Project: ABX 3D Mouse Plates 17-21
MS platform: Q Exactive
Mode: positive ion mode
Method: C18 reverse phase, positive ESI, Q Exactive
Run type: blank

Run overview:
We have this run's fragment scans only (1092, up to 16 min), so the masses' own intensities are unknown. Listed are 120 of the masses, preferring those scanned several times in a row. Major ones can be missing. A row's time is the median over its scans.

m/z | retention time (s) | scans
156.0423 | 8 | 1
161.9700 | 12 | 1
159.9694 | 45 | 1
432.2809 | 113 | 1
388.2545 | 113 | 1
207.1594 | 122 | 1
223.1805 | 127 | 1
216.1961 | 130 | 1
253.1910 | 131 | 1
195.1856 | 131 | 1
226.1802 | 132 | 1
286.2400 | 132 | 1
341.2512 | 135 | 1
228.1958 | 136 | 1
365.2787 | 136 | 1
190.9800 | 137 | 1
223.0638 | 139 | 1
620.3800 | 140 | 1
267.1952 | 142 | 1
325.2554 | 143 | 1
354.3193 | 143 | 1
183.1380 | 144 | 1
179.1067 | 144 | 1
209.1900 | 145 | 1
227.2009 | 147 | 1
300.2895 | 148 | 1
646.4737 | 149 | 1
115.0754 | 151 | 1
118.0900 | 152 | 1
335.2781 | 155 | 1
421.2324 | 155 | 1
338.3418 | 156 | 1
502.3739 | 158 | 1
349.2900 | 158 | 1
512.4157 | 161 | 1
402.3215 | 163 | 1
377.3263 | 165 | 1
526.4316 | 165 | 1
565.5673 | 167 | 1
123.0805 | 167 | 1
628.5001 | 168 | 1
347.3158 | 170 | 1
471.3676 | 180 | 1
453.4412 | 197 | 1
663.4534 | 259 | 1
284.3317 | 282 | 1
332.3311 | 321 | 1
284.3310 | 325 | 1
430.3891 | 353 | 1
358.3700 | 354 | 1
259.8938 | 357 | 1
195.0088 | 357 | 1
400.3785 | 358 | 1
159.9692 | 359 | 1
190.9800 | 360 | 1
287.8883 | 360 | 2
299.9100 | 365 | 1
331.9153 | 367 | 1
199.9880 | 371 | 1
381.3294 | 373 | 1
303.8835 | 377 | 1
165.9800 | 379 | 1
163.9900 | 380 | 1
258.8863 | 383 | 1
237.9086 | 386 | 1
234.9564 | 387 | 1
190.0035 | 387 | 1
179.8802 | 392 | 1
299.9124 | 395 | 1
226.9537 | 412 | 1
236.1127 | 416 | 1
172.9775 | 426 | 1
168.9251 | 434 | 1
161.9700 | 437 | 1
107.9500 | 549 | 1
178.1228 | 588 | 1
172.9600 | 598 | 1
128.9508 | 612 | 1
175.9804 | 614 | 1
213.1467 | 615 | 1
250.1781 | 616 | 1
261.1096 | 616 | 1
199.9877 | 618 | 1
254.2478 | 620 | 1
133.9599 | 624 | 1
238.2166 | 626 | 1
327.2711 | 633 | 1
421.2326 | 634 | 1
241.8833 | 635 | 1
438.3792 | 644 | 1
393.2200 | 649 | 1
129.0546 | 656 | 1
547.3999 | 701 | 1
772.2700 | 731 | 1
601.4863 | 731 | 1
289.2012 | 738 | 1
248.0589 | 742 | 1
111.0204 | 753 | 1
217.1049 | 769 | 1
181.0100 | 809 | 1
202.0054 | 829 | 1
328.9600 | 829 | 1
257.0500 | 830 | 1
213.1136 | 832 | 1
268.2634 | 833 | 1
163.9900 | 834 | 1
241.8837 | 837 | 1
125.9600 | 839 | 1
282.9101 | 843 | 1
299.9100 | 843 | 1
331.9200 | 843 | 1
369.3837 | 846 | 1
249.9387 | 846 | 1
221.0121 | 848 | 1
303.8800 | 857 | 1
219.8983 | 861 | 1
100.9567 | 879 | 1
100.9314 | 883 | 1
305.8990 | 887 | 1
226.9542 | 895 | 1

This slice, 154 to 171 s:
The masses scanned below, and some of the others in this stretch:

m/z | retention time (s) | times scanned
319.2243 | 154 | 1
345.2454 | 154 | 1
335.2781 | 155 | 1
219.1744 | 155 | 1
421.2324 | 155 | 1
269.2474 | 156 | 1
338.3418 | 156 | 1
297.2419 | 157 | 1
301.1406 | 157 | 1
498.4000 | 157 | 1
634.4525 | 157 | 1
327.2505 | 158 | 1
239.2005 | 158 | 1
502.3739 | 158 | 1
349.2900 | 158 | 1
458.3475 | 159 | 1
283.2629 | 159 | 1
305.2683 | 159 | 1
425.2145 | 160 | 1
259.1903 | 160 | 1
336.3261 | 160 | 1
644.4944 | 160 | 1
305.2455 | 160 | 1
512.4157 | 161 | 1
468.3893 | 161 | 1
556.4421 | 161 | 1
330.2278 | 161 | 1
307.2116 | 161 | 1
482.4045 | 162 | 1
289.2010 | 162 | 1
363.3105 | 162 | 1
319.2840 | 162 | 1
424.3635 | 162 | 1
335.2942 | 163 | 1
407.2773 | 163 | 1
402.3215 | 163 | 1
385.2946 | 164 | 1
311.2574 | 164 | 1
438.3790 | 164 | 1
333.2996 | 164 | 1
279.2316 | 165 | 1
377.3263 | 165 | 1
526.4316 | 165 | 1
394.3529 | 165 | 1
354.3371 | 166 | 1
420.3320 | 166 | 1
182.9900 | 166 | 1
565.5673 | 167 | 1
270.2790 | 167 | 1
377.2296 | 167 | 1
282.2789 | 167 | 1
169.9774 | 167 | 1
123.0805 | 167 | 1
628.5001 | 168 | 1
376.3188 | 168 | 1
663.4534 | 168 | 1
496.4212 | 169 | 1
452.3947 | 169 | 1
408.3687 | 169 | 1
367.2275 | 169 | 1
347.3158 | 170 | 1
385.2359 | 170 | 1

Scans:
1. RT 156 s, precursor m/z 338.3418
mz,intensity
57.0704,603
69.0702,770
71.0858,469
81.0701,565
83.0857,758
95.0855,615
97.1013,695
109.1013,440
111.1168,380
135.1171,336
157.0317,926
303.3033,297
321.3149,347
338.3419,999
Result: Ion formula C22H44NO+; adduct and structure open. Confidence 1.00.
Annotated peaks:
- 338.3419: C22H44NO+ precursor
- 321.3149: C22H41O+ (NH3 lost)
- 303.3033: C22H39+ (H2O + NH3 lost)
- 135.1171: C10H15+
- 111.1168: C8H15+
- 109.1013: C8H13+
- 97.1013: C7H13+
- 95.0855: C7H11+
- 83.0857: C6H11+
- 81.0701: C6H9+
- 71.0858: C5H11+
- 69.0702: C5H9+
- 57.0704: C4H9+

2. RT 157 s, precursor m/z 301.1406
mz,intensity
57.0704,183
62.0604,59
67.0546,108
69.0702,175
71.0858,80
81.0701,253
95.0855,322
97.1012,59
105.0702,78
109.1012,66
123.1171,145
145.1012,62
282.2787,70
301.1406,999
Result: Tentative composition C16H22NaO4+. Confidence 0.72.
Annotated peaks:
- 301.1406: C16H22NaO4+ precursor
- 145.1012: C11H13+
- 123.1171: C9H15+
- 109.1012: C8H13+
- 105.0702: C8H9+
- 97.1012: C7H13+
- 95.0855: C7H11+
- 81.0701: C6H9+
- 71.0858: C5H11+
- 69.0702: C5H9+
- 67.0546: C5H7+
- 57.0704: C4H9+

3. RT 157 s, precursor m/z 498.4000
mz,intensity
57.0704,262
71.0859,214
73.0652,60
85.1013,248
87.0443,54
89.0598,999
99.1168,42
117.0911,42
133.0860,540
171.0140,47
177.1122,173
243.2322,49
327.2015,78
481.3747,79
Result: [M+NH4]+ of C25H52O8; a weak lead is CCCCCCCCCCCOCCOCCOCCOCCOCCOCCOCCO or something close to it. Confidence 0.52.
Annotated peaks:
- 481.3747: C25H53O8+ (NH3 lost)
- 327.2015: C14H31O8+
- 243.2322: C15H31O2+
- 177.1122: C8H17O4+
- 133.0860: C6H13O3+
- 117.0911: C6H13O2+
- 99.1168: C7H15+
- 89.0598: C4H9O2+
- 87.0443: C4H7O2+
- 85.1013: C6H13+
- 73.0652: C4H9O+
- 71.0859: C5H11+
- 57.0704: C4H9+

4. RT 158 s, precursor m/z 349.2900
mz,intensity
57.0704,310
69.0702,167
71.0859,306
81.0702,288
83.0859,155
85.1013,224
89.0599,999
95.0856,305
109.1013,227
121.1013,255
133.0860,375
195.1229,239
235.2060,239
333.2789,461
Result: Not annotated.

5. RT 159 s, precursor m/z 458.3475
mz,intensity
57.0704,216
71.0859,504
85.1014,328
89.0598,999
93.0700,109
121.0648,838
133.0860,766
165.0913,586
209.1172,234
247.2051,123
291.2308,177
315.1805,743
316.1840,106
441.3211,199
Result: C25H48NO6+; most likely C25H44O6 as [M+NH4]+. No structure assigned. Confidence 0.97.
Annotated peaks:
- 441.3211: C25H45O6+ (NH3 lost)
- 315.1805: C16H27O6+
- 247.2051: C17H27O+
- 209.1172: C12H17O3+
- 165.0913: C10H13O2+
- 121.0648: C8H9O+
- 93.0700: C7H9+
- 85.1014: C6H13+
- 71.0859: C5H11+
- 57.0704: C4H9+
Chance of each structure for C25H44O6 [M+NH4]+:
- CCCCCCC(C)(C)c1ccc(OCCOCCOCCOCCOCCO)cc1, p=28%
- CCCCCCCCCc1ccc(OCCOCCOCCOCCOCCO)cc1, p=14%
- none of these, p=58%

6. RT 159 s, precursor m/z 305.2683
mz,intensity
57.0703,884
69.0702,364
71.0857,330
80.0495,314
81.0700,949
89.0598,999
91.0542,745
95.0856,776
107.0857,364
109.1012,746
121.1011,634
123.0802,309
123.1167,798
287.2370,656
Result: Tentative composition C17H37O4+. This spectrum alone may not be enough to confirm it. Confidence 0.74.
Annotated peaks:
- 123.1167: C9H15+
- 123.0802: C8H11O+
- 121.1011: C9H13+
- 109.1012: C8H13+
- 107.0857: C8H11+
- 95.0856: C7H11+
- 91.0542: C7H7+
- 81.0700: C6H9+
- 71.0857: C5H11+
- 69.0702: C5H9+
- 57.0703: C4H9+

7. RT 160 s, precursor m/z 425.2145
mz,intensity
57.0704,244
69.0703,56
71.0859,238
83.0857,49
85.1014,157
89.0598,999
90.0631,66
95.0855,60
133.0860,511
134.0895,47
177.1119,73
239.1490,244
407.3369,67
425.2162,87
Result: Tentative formulas, best first: C20H34NaO8+, score 0.16.

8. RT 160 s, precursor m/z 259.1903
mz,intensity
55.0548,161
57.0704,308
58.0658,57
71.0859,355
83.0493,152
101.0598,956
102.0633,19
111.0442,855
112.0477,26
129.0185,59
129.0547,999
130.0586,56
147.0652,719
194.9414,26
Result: Likely Mono(2-ethylhexyl) adipate, CCCCC(CC)COC(=O)CCCCC(=O)O or a close isomer (C14H26O4, [M+H]+). Confidence 0.83.
Annotated peaks:
- 147.0652: C6H11O4+
- 129.0547: C6H9O3+
- 111.0442: C6H7O2+
- 101.0598: C5H9O2+
- 83.0493: C5H7O+
- 71.0859: C5H11+
- 57.0704: C4H9+
- 55.0548: C4H7+
Chance of each structure for C14H26O4 [M+H]+:
- Mono(2-ethylhexyl) adipate, CCCCC(CC)COC(=O)CCCCC(=O)O, p=24%
- Diisobutyl adipate, CC(C)COC(=O)CCCCC(=O)OCC(C)C, p=4%
- none of these, p=72%

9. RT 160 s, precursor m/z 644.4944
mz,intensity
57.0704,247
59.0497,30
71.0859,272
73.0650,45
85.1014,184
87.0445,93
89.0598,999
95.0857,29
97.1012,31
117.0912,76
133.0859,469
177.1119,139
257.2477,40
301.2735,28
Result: [M+NH4]+ of C32H66O11; a weak lead is CCCCCCCCCCCCOCCOCCOCCOCCOCCOCCOCCOCCOCCOCCO or something close to it. Confidence 0.53.
Annotated peaks:
- 177.1119: C8H17O4+
- 133.0859: C6H13O3+
- 117.0912: C6H13O2+
- 89.0598: C4H9O2+
- 87.0445: C4H7O2+
- 85.1014: C6H13+
- 73.0650: C4H9O+
- 71.0859: C5H11+
- 57.0704: C4H9+

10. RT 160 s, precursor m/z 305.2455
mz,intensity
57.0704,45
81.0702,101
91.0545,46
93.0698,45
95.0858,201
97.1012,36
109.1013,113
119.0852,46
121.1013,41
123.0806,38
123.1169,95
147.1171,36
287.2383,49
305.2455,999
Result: C18H34NaO2+; most likely C18H34O2 as [M+Na]+. No structure assigned. Another ion of the same compound would help confirm this. Confidence 0.75.
Annotated peaks:
- 305.2455: C18H34NaO2+ precursor
- 147.1171: C11H15+
- 123.1169: C9H15+
- 123.0806: C8H11O+
- 121.1013: C9H13+
- 119.0852: C9H11+
- 109.1013: C8H13+
- 97.1012: C7H13+
- 95.0858: C7H11+
- 93.0698: C7H9+
- 91.0545: C7H7+
- 81.0702: C6H9+
- 57.0704: C4H9+

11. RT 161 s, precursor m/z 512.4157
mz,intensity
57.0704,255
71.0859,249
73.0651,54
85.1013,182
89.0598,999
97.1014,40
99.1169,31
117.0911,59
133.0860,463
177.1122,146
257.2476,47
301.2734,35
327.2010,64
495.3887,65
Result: [M+NH4]+ of C26H54O8; a weak lead is Dodecylheptaglycol, CCCCCCCCCCCCOCCOCCOCCOCCOCCOCCOCCO or something close to it. Confidence 0.53.
Annotated peaks:
- 495.3887: C26H55O8+ (NH3 lost)
- 327.2010: C14H31O8+
- 257.2476: C16H33O2+
- 177.1122: C8H17O4+
- 133.0860: C6H13O3+
- 117.0911: C6H13O2+
- 89.0598: C4H9O2+
- 85.1013: C6H13+
- 73.0651: C4H9O+
- 71.0859: C5H11+
- 57.0704: C4H9+
Chance of each structure for C26H54O8 [M+NH4]+:
- Dodecylheptaglycol, CCCCCCCCCCCCOCCOCCOCCOCCOCCOCCOCCO, p=33%
- none of these, p=67%

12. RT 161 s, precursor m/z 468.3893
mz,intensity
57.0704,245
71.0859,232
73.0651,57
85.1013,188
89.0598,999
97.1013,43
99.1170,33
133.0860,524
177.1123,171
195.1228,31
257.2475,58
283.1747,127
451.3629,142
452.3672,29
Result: [M+NH4]+ of C24H50O7; a weak lead is Hexaethylene glycol monododecyl ether, CCCCCCCCCCCCOCCOCCOCCOCCOCCOCCO or something close to it. Confidence 0.53. Class: Organooxygen compounds.
Annotated peaks:
- 451.3629: C24H51O7+ (NH3 lost)
- 283.1747: C12H27O7+
- 257.2475: C16H33O2+
- 97.1013: C7H13+
- 85.1013: C6H13+
- 73.0651: C4H9O+
- 71.0859: C5H11+
- 57.0704: C4H9+
Chance of each structure for C24H50O7 [M+NH4]+:
- Hexaethylene glycol monododecyl ether, CCCCCCCCCCCCOCCOCCOCCOCCOCCOCCO, p=35%
- none of these, p=65%

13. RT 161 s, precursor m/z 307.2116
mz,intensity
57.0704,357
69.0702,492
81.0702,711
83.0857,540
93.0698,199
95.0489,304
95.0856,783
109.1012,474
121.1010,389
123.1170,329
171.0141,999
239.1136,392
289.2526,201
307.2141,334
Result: Unknown.

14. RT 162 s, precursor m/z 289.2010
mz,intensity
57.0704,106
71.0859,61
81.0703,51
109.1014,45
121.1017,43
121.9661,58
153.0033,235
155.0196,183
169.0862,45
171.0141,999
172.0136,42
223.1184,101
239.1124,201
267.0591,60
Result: No confident match or formula.

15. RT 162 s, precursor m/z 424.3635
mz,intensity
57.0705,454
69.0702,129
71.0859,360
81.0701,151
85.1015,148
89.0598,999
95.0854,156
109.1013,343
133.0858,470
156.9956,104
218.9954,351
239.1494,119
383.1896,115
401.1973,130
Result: [M+NH4]+ of C22H46O6; a weak lead is Laureth-5, CCCCCCCCCCCCOCCOCCOCCOCCOCCO or something close to it. Confidence 0.51.
Annotated peaks:
- 239.1494: C10H23O6+
- 109.1013: C8H13+
- 95.0854: C7H11+
- 85.1015: C6H13+
- 81.0701: C6H9+
- 71.0859: C5H11+
- 69.0702: C5H9+
- 57.0705: C4H9+

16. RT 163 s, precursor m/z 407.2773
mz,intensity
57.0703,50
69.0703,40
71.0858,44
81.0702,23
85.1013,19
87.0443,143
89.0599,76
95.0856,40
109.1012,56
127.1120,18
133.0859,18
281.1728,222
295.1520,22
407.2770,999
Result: C22H40NaO5+; most likely C22H40O5 as [M+Na]+. No structure assigned. Another ion of the same compound would help confirm this. Confidence 0.78.
Annotated peaks:
- 407.2770: C22H40NaO5+ precursor
- 295.1520: C14H24NaO5+
- 281.1728: C14H26NaO4+
- 127.1120: C8H15O+
- 109.1012: C8H13+
- 95.0856: C7H11+
- 87.0443: C4H7O2+
- 85.1013: C6H13+
- 81.0702: C6H9+
- 71.0858: C5H11+
- 69.0703: C5H9+
- 57.0703: C4H9+

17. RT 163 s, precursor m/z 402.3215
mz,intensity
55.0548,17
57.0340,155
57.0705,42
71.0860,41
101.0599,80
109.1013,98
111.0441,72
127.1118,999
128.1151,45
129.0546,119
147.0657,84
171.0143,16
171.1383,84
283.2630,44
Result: Comes out with scan 16, and together they fit one molecule, C22H40O5, as [M+Na]+ there and [M+NH4]+ here. So this ion is probably C22H44NO5+.
Annotated peaks:
- 283.2630: C18H35O2+
- 171.1383: C10H19O2+
- 147.0657: C6H11O4+
- 129.0546: C6H9O3+
- 127.1118: C8H15O+
- 111.0441: C6H7O2+
- 109.1013: C8H13+
- 101.0599: C5H9O2+
- 71.0860: C5H11+
- 57.0705: C4H9+
- 57.0340: C3H5O+

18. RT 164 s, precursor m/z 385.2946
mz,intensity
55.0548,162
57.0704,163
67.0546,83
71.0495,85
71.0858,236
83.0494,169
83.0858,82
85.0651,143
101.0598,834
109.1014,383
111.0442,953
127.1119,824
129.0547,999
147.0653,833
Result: Appears at about the same time as scan 16, and together they fit one molecule, C22H40O5, as [M+Na]+ there and [M+H]+ here. That would make the ion C22H41O5+.
Annotated peaks:
- 147.0653: C6H11O4+
- 129.0547: C6H9O3+
- 127.1119: C8H15O+
- 111.0442: C6H7O2+
- 109.1014: C8H13+
- 101.0598: C5H9O2+
- 85.0651: C5H9O+
- 83.0858: C6H11+
- 83.0494: C5H7O+
- 71.0858: C5H11+
- 71.0495: C4H7O+
- 67.0546: C5H7+
- 57.0704: C4H9+
- 55.0548: C4H7+

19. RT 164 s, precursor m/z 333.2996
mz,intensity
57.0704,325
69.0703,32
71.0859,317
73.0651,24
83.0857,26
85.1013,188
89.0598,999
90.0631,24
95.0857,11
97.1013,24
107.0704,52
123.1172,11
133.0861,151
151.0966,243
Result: [M+H]+ of C19H40O4; a weak lead is 2-[2-(2-tridecoxyethoxy)ethoxy]ethanol, CCCCCCCCCCCCCOCCOCCOCCO or something close to it. Confidence 0.65.
Annotated peaks:
- 151.0966: C6H15O4+
- 107.0704: C4H11O3+
- 85.1013: C6H13+
- 71.0859: C5H11+
- 57.0704: C4H9+

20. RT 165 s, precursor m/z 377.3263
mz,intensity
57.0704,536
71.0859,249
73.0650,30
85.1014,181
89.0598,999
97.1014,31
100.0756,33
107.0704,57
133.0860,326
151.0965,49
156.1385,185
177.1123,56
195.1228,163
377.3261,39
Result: [M+H]+ of C21H44O5; a weak lead is 2-[2-[2-(2-tridecoxyethoxy)ethoxy]ethoxy]ethanol, CCCCCCCCCCCCCOCCOCCOCCOCCO or something close to it. Confidence 0.52. Class: Organooxygen compounds.
Annotated peaks:
- 377.3261: C21H45O5+ precursor
- 195.1228: C8H19O5+
- 151.0965: C6H15O4+
- 107.0704: C4H11O3+
- 85.1014: C6H13+
- 71.0859: C5H11+
- 57.0704: C4H9+
Chance of each structure for C21H44O5 [M+H]+:
- 2-[2-[2-(2-tridecoxyethoxy)ethoxy]ethoxy]ethanol, CCCCCCCCCCCCCOCCOCCOCCOCCO, p=35%
- none of these, p=65%

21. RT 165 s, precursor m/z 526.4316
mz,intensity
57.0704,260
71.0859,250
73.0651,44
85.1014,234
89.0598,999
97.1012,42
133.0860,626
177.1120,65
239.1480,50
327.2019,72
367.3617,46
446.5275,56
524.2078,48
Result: [M+NH4]+ of C27H56O8; a weak lead is CCCCCCCCCCCCCOCCOCCOCCOCCOCCOCCOCCO or something close to it. Confidence 0.53.
Annotated peaks:
- 327.2019: C14H31O8+
- 239.1480: C10H23O6+
- 97.1012: C7H13+
- 85.1014: C6H13+
- 73.0651: C4H9O+
- 71.0859: C5H11+
- 57.0704: C4H9+
Chance of each structure for C27H56O8 [M+NH4]+:
- CCCCCCCCCCCCCOCCOCCOCCOCCOCCOCCOCCO, p=40%
- CC(C)CCCCCCCCCCOCCOCCOCCOCCOCCOCCOCCO, p=4%
- none of these, p=56%

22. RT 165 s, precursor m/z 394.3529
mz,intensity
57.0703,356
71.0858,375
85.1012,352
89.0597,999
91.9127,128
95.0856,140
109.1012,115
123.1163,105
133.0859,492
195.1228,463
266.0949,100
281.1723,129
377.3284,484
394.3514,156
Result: Comes out with scan 20, and together they fit one molecule, C21H44O5, as [M+H]+ there and [M+NH4]+ here. The ion is then C21H48NO5+.
Annotated peaks:
- 394.3514: C21H48NO5+ precursor
- 195.1228: C8H19O5+
- 123.1163: C9H15+
- 109.1012: C8H13+
- 95.0856: C7H11+
- 85.1012: C6H13+
- 71.0858: C5H11+
- 57.0703: C4H9+

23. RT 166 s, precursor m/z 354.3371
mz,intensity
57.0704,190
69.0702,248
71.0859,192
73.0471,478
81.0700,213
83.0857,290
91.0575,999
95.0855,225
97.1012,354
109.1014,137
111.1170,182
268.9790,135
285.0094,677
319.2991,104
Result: Tentative composition C22H44NO2+. Much of the strong signal is not assigned to this ion.

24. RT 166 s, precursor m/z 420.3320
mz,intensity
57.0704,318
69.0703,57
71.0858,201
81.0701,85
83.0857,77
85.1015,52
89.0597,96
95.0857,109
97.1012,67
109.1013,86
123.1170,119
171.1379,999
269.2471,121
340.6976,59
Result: C22H46NO6+; most likely C22H42O6 as [M+NH4]+. No structure assigned. Confidence 0.88.
Annotated peaks:
- 269.2471: C17H33O2+
- 171.1379: C10H19O2+
- 123.1170: C9H15+
- 109.1013: C8H13+
- 97.1012: C7H13+
- 95.0857: C7H11+
- 85.1015: C6H13+
- 83.0857: C6H11+
- 81.0701: C6H9+
- 71.0858: C5H11+
- 69.0703: C5H9+
- 57.0704: C4H9+
Chance of each structure for C22H42O6 [M+NH4]+:
- Triethylene glycol bis(2-ethylhexanoate), CCCCC(CC)C(=O)OCCOCCOCCOC(=O)C(CC)CCCC, p=42%
- none of these, p=58%

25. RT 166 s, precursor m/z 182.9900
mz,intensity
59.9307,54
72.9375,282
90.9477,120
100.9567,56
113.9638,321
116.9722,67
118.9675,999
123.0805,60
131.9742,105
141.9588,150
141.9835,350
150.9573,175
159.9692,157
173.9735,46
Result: Reads as inorganic or metal-containing ion. Confidence 0.80.

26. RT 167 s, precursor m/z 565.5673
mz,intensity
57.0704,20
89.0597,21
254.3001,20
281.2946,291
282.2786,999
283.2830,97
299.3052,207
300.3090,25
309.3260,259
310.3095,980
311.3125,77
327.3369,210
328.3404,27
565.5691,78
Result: C36H73N2O2+; most likely C36H72N2O2 as [M+H]+. No structure assigned. Confidence 0.99. Class: Fatty Acyls.
Annotated peaks:
- 565.5691: C36H73N2O2+ precursor
- 327.3369: C20H43N2O+
- 310.3095: C20H40NO+
- 309.3260: C20H41N2+
- 299.3052: C18H39N2O+
- 282.2786: C18H36NO+
- 281.2946: C18H37N2+
Chance of each structure for C36H72N2O2 [M+H]+:
- N-[2-(hexadecanoylamino)ethyl]octadecanamide, CCCCCCCCCCCCCCCCCC(=O)NCCNC(=O)CCCCCCCCCCCCCCC, p=55%
- none of these, p=45%

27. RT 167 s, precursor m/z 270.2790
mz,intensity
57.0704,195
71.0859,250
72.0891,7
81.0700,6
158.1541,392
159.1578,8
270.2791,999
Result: C17H36NO+; most likely C17H35NO as [M+H]+. No structure assigned. Confidence 0.97.
Annotated peaks:
- 270.2791: C17H36NO+ precursor
- 158.1541: C9H20NO+
- 71.0859: C5H11+
- 57.0704: C4H9+
Chance of each structure for C17H35NO [M+H]+:
- N,N-bis(2-ethylhexyl)formamide, CCCCC(CC)CN(C=O)CC(CC)CCCC, p=15%
- N,N-dioctylformamide, CCCCCCCCN(C=O)CCCCCCCC, p=6%
- N-octylnonanamide, CCCCCCCCNC(=O)CCCCCCCC, p=4%
- none of these, p=75%

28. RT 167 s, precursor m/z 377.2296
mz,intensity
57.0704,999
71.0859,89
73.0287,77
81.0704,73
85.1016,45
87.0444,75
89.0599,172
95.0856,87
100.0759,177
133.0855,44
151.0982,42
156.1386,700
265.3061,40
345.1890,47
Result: Not annotated.

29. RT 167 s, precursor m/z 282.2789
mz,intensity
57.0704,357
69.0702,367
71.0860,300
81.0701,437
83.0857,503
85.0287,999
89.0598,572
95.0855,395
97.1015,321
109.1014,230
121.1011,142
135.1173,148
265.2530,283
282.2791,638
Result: Ion formula C18H36NO+; adduct and structure open. Possibly formed in the source. Confidence 1.00.
Annotated peaks:
- 282.2791: C18H36NO+ precursor
- 265.2530: C18H33O+ (NH3 lost)
- 135.1173: C10H15+
- 121.1011: C9H13+
- 109.1014: C8H13+
- 97.1015: C7H13+
- 95.0855: C7H11+
- 83.0857: C6H11+
- 81.0701: C6H9+
- 71.0860: C5H11+
- 69.0702: C5H9+
- 57.0704: C4H9+

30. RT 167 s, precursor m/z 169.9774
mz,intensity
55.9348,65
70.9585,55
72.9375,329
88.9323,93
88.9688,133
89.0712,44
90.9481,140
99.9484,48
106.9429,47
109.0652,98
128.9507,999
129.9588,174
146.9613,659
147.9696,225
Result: Reads as inorganic or metal-containing ion. Confidence 0.80.

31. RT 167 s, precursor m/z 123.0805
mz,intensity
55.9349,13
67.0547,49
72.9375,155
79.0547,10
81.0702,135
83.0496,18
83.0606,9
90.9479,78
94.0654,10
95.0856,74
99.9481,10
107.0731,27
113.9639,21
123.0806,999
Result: C8H11O+; most likely C8H10O as [M+H]+. No structure assigned.

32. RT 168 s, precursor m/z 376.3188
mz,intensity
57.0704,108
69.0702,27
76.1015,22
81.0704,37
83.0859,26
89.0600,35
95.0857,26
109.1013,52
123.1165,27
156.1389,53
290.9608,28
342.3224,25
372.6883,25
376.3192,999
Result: Not annotated.

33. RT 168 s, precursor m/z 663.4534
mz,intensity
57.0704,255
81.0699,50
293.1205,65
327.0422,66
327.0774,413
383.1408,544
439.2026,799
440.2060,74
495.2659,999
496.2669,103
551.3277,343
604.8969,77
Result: [M+H]+ of C42H63O4P, probably Tris(2,4-di-tert-butylphenyl)phosphate, CC(C)(C)c1ccc(OP(=O)(Oc2ccc(C(C)(C)C)cc2C(C)(C)C)Oc2ccc(C(C)(C)C)cc2C(C)(C)C)c(C(C)(C)C)c1. Confidence 0.82.
Annotated peaks:
- 551.3277: C34H48O4P+
- 495.2659: C30H40O4P+
- 439.2026: C26H32O4P+
- 383.1408: C22H24O4P+
- 327.0774: C18H16O4P+
- 81.0699: C6H9+
- 57.0704: C4H9+ (piece *C(C)(C)C)
Chance of each structure for C42H63O4P [M+H]+:
- Tris(2,4-di-tert-butylphenyl)phosphate, CC(C)(C)c1ccc(OP(=O)(Oc2ccc(C(C)(C)C)cc2C(C)(C)C)Oc2ccc(C(C)(C)C)cc2C(C)(C)C)c(C(C)(C)C)c1, p=82%
- none of these, p=18%

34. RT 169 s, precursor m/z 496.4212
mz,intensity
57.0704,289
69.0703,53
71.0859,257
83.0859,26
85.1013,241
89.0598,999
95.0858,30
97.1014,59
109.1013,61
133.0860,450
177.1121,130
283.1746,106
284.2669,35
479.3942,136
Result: C26H58NO7+; most likely C26H54O7 as [M+NH4]+. No structure assigned. Confidence 0.98.
Annotated peaks:
- 479.3942: C26H55O7+ (NH3 lost)
- 283.1746: C12H27O7+
- 109.1013: C8H13+
- 97.1014: C7H13+
- 85.1013: C6H13+
- 71.0859: C5H11+
- 69.0703: C5H9+
- 57.0704: C4H9+
Chance of each structure for C26H54O7 [M+NH4]+:
- 3,6,9,12,15,18-Hexaoxadotriacontan-1-ol, CCCCCCCCCCCCCCOCCOCCOCCOCCOCCOCCO, p=56%
- none of these, p=44%

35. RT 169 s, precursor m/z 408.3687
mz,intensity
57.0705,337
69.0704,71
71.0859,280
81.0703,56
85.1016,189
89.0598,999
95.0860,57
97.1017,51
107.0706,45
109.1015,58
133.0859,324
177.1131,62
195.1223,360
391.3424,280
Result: [M+NH4]+ of C22H46O5; a weak lead is 2-[2-[2-(2-tetradecoxyethoxy)ethoxy]ethoxy]ethanol, CCCCCCCCCCCCCCOCCOCCOCCOCCO or something close to it. Confidence 0.69.
Annotated peaks:
- 391.3424: C22H47O5+ (NH3 lost)
- 195.1223: C8H19O5+
- 109.1015: C8H13+
- 107.0706: C4H11O3+
- 97.1017: C7H13+
- 95.0860: C7H11+
- 85.1016: C6H13+
- 81.0703: C6H9+
- 71.0859: C5H11+
- 69.0704: C5H9+
- 57.0705: C4H9+

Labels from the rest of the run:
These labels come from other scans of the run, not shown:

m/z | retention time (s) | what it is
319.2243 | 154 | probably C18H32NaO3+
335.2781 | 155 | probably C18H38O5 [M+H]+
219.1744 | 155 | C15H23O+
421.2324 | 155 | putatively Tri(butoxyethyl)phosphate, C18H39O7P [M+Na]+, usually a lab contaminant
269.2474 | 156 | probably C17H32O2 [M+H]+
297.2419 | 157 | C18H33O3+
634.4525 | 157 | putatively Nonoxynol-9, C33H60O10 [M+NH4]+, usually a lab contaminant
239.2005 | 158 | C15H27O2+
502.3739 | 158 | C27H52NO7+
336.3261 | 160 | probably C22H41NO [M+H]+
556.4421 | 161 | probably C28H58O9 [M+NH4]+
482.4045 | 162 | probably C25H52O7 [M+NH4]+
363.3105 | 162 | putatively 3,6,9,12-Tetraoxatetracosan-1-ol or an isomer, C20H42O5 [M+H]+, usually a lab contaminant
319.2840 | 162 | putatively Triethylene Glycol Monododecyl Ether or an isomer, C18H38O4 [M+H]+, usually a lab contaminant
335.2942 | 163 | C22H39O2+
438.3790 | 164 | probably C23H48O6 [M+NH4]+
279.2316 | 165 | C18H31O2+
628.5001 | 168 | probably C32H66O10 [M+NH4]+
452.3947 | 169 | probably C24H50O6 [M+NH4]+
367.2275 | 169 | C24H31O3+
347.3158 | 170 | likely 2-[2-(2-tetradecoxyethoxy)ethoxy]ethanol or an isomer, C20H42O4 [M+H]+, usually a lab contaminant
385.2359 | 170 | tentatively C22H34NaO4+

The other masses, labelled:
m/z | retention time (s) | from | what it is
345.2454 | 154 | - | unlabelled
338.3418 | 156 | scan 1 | C22H44NO+
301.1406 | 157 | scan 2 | tentatively C16H22NaO4+
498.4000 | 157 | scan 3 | tentatively CCCCCCCCCCCOCCOCCOCCOCCOCCOCCOCCO or an isomer, C25H52O8 [M+NH4]+, usually a lab contaminant
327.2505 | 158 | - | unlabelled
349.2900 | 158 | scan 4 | unlabelled
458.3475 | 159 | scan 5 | probably C25H44O6 [M+NH4]+
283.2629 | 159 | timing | probably [M+H-2H2O]+ of the molecule that gives 319.2840 (putatively Triethylene Glycol Monododecyl Ether or an isomer), usually a lab contaminant
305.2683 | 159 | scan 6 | tentatively C17H37O4+
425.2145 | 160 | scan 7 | unlabelled
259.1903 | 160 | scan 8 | likely Mono(2-ethylhexyl) adipate or an isomer, C14H26O4 [M+H]+, usually a lab contaminant
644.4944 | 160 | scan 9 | tentatively CCCCCCCCCCCCOCCOCCOCCOCCOCCOCCOCCOCCOCCOCCO or an isomer, C32H66O11 [M+NH4]+, usually a lab contaminant
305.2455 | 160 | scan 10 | probably C18H34O2 [M+Na]+
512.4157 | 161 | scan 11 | tentatively Dodecylheptaglycol or an isomer, C26H54O8 [M+NH4]+, usually a lab contaminant
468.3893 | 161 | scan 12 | tentatively Hexaethylene glycol monododecyl ether or an isomer, C24H50O7 [M+NH4]+, usually a lab contaminant
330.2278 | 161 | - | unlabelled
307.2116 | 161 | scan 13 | unlabelled
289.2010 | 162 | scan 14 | unlabelled
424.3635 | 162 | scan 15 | tentatively Laureth-5 or an isomer, C22H46O6 [M+NH4]+, usually a lab contaminant
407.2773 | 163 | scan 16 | probably C22H40O5 [M+Na]+
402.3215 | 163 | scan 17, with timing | probably [M+NH4]+ of the molecule that gives 407.2773 (C22H40O5)
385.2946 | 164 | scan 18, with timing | probably [M+H]+ of the molecule that gives 407.2773 (C22H40O5)
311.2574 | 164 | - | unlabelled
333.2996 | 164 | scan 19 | tentatively 2-[2-(2-tridecoxyethoxy)ethoxy]ethanol or an isomer, C19H40O4 [M+H]+, usually a lab contaminant
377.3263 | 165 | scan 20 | tentatively 2-[2-[2-(2-tridecoxyethoxy)ethoxy]ethoxy]ethanol or an isomer, C21H44O5 [M+H]+, usually a lab contaminant
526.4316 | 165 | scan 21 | tentatively CCCCCCCCCCCCCOCCOCCOCCOCCOCCOCCOCCO or an isomer, C27H56O8 [M+NH4]+, usually a lab contaminant
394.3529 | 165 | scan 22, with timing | probably [M+NH4]+ of the molecule that gives 377.3263 (C21H44O5), usually a lab contaminant
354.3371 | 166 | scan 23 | tentatively C22H44NO2+ (the spectrum may be mixed)
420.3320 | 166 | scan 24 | probably C22H42O6 [M+NH4]+
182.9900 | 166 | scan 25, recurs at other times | probably an inorganic or metal-containing ion (perhaps background, or a peak's tail)
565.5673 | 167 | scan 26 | probably C36H72N2O2 [M+H]+
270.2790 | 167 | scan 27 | probably C17H35NO [M+H]+
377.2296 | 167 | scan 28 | unlabelled
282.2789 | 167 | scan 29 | C18H36NO+
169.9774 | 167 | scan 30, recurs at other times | probably an inorganic or metal-containing ion (perhaps background, or a peak's tail)
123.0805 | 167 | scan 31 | probably C8H10O [M+H]+
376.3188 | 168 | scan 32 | unlabelled
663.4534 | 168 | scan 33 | likely Tris(2,4-di-tert-butylphenyl)phosphate, C42H63O4P [M+H]+, usually a lab contaminant
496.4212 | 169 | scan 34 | probably C26H54O7 [M+NH4]+
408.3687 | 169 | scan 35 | tentatively 2-[2-[2-(2-tetradecoxyethoxy)ethoxy]ethoxy]ethanol or an isomer, C22H46O5 [M+NH4]+, usually a lab contaminant

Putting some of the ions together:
- At 162 s, 2 masses probably come from one molecule, putatively Triethylene Glycol Monododecyl Ether or an isomer (C18H38O4), usually a lab contaminant: 319.2840 [M+H]+ and 283.2629 [M+H-2H2O]+.
- At 163 s, 3 masses probably come from one molecule, C22H40O5: 407.2773 [M+Na]+, 385.2946 [M+H]+ and 402.3215 [M+NH4]+.
- At 165 s, 2 masses probably come from one molecule, tentatively 2-[2-[2-(2-tridecoxyethoxy)ethoxy]ethoxy]ethanol or an isomer (C21H44O5), usually a lab contaminant: 377.3263 [M+H]+ and 394.3529 [M+NH4]+.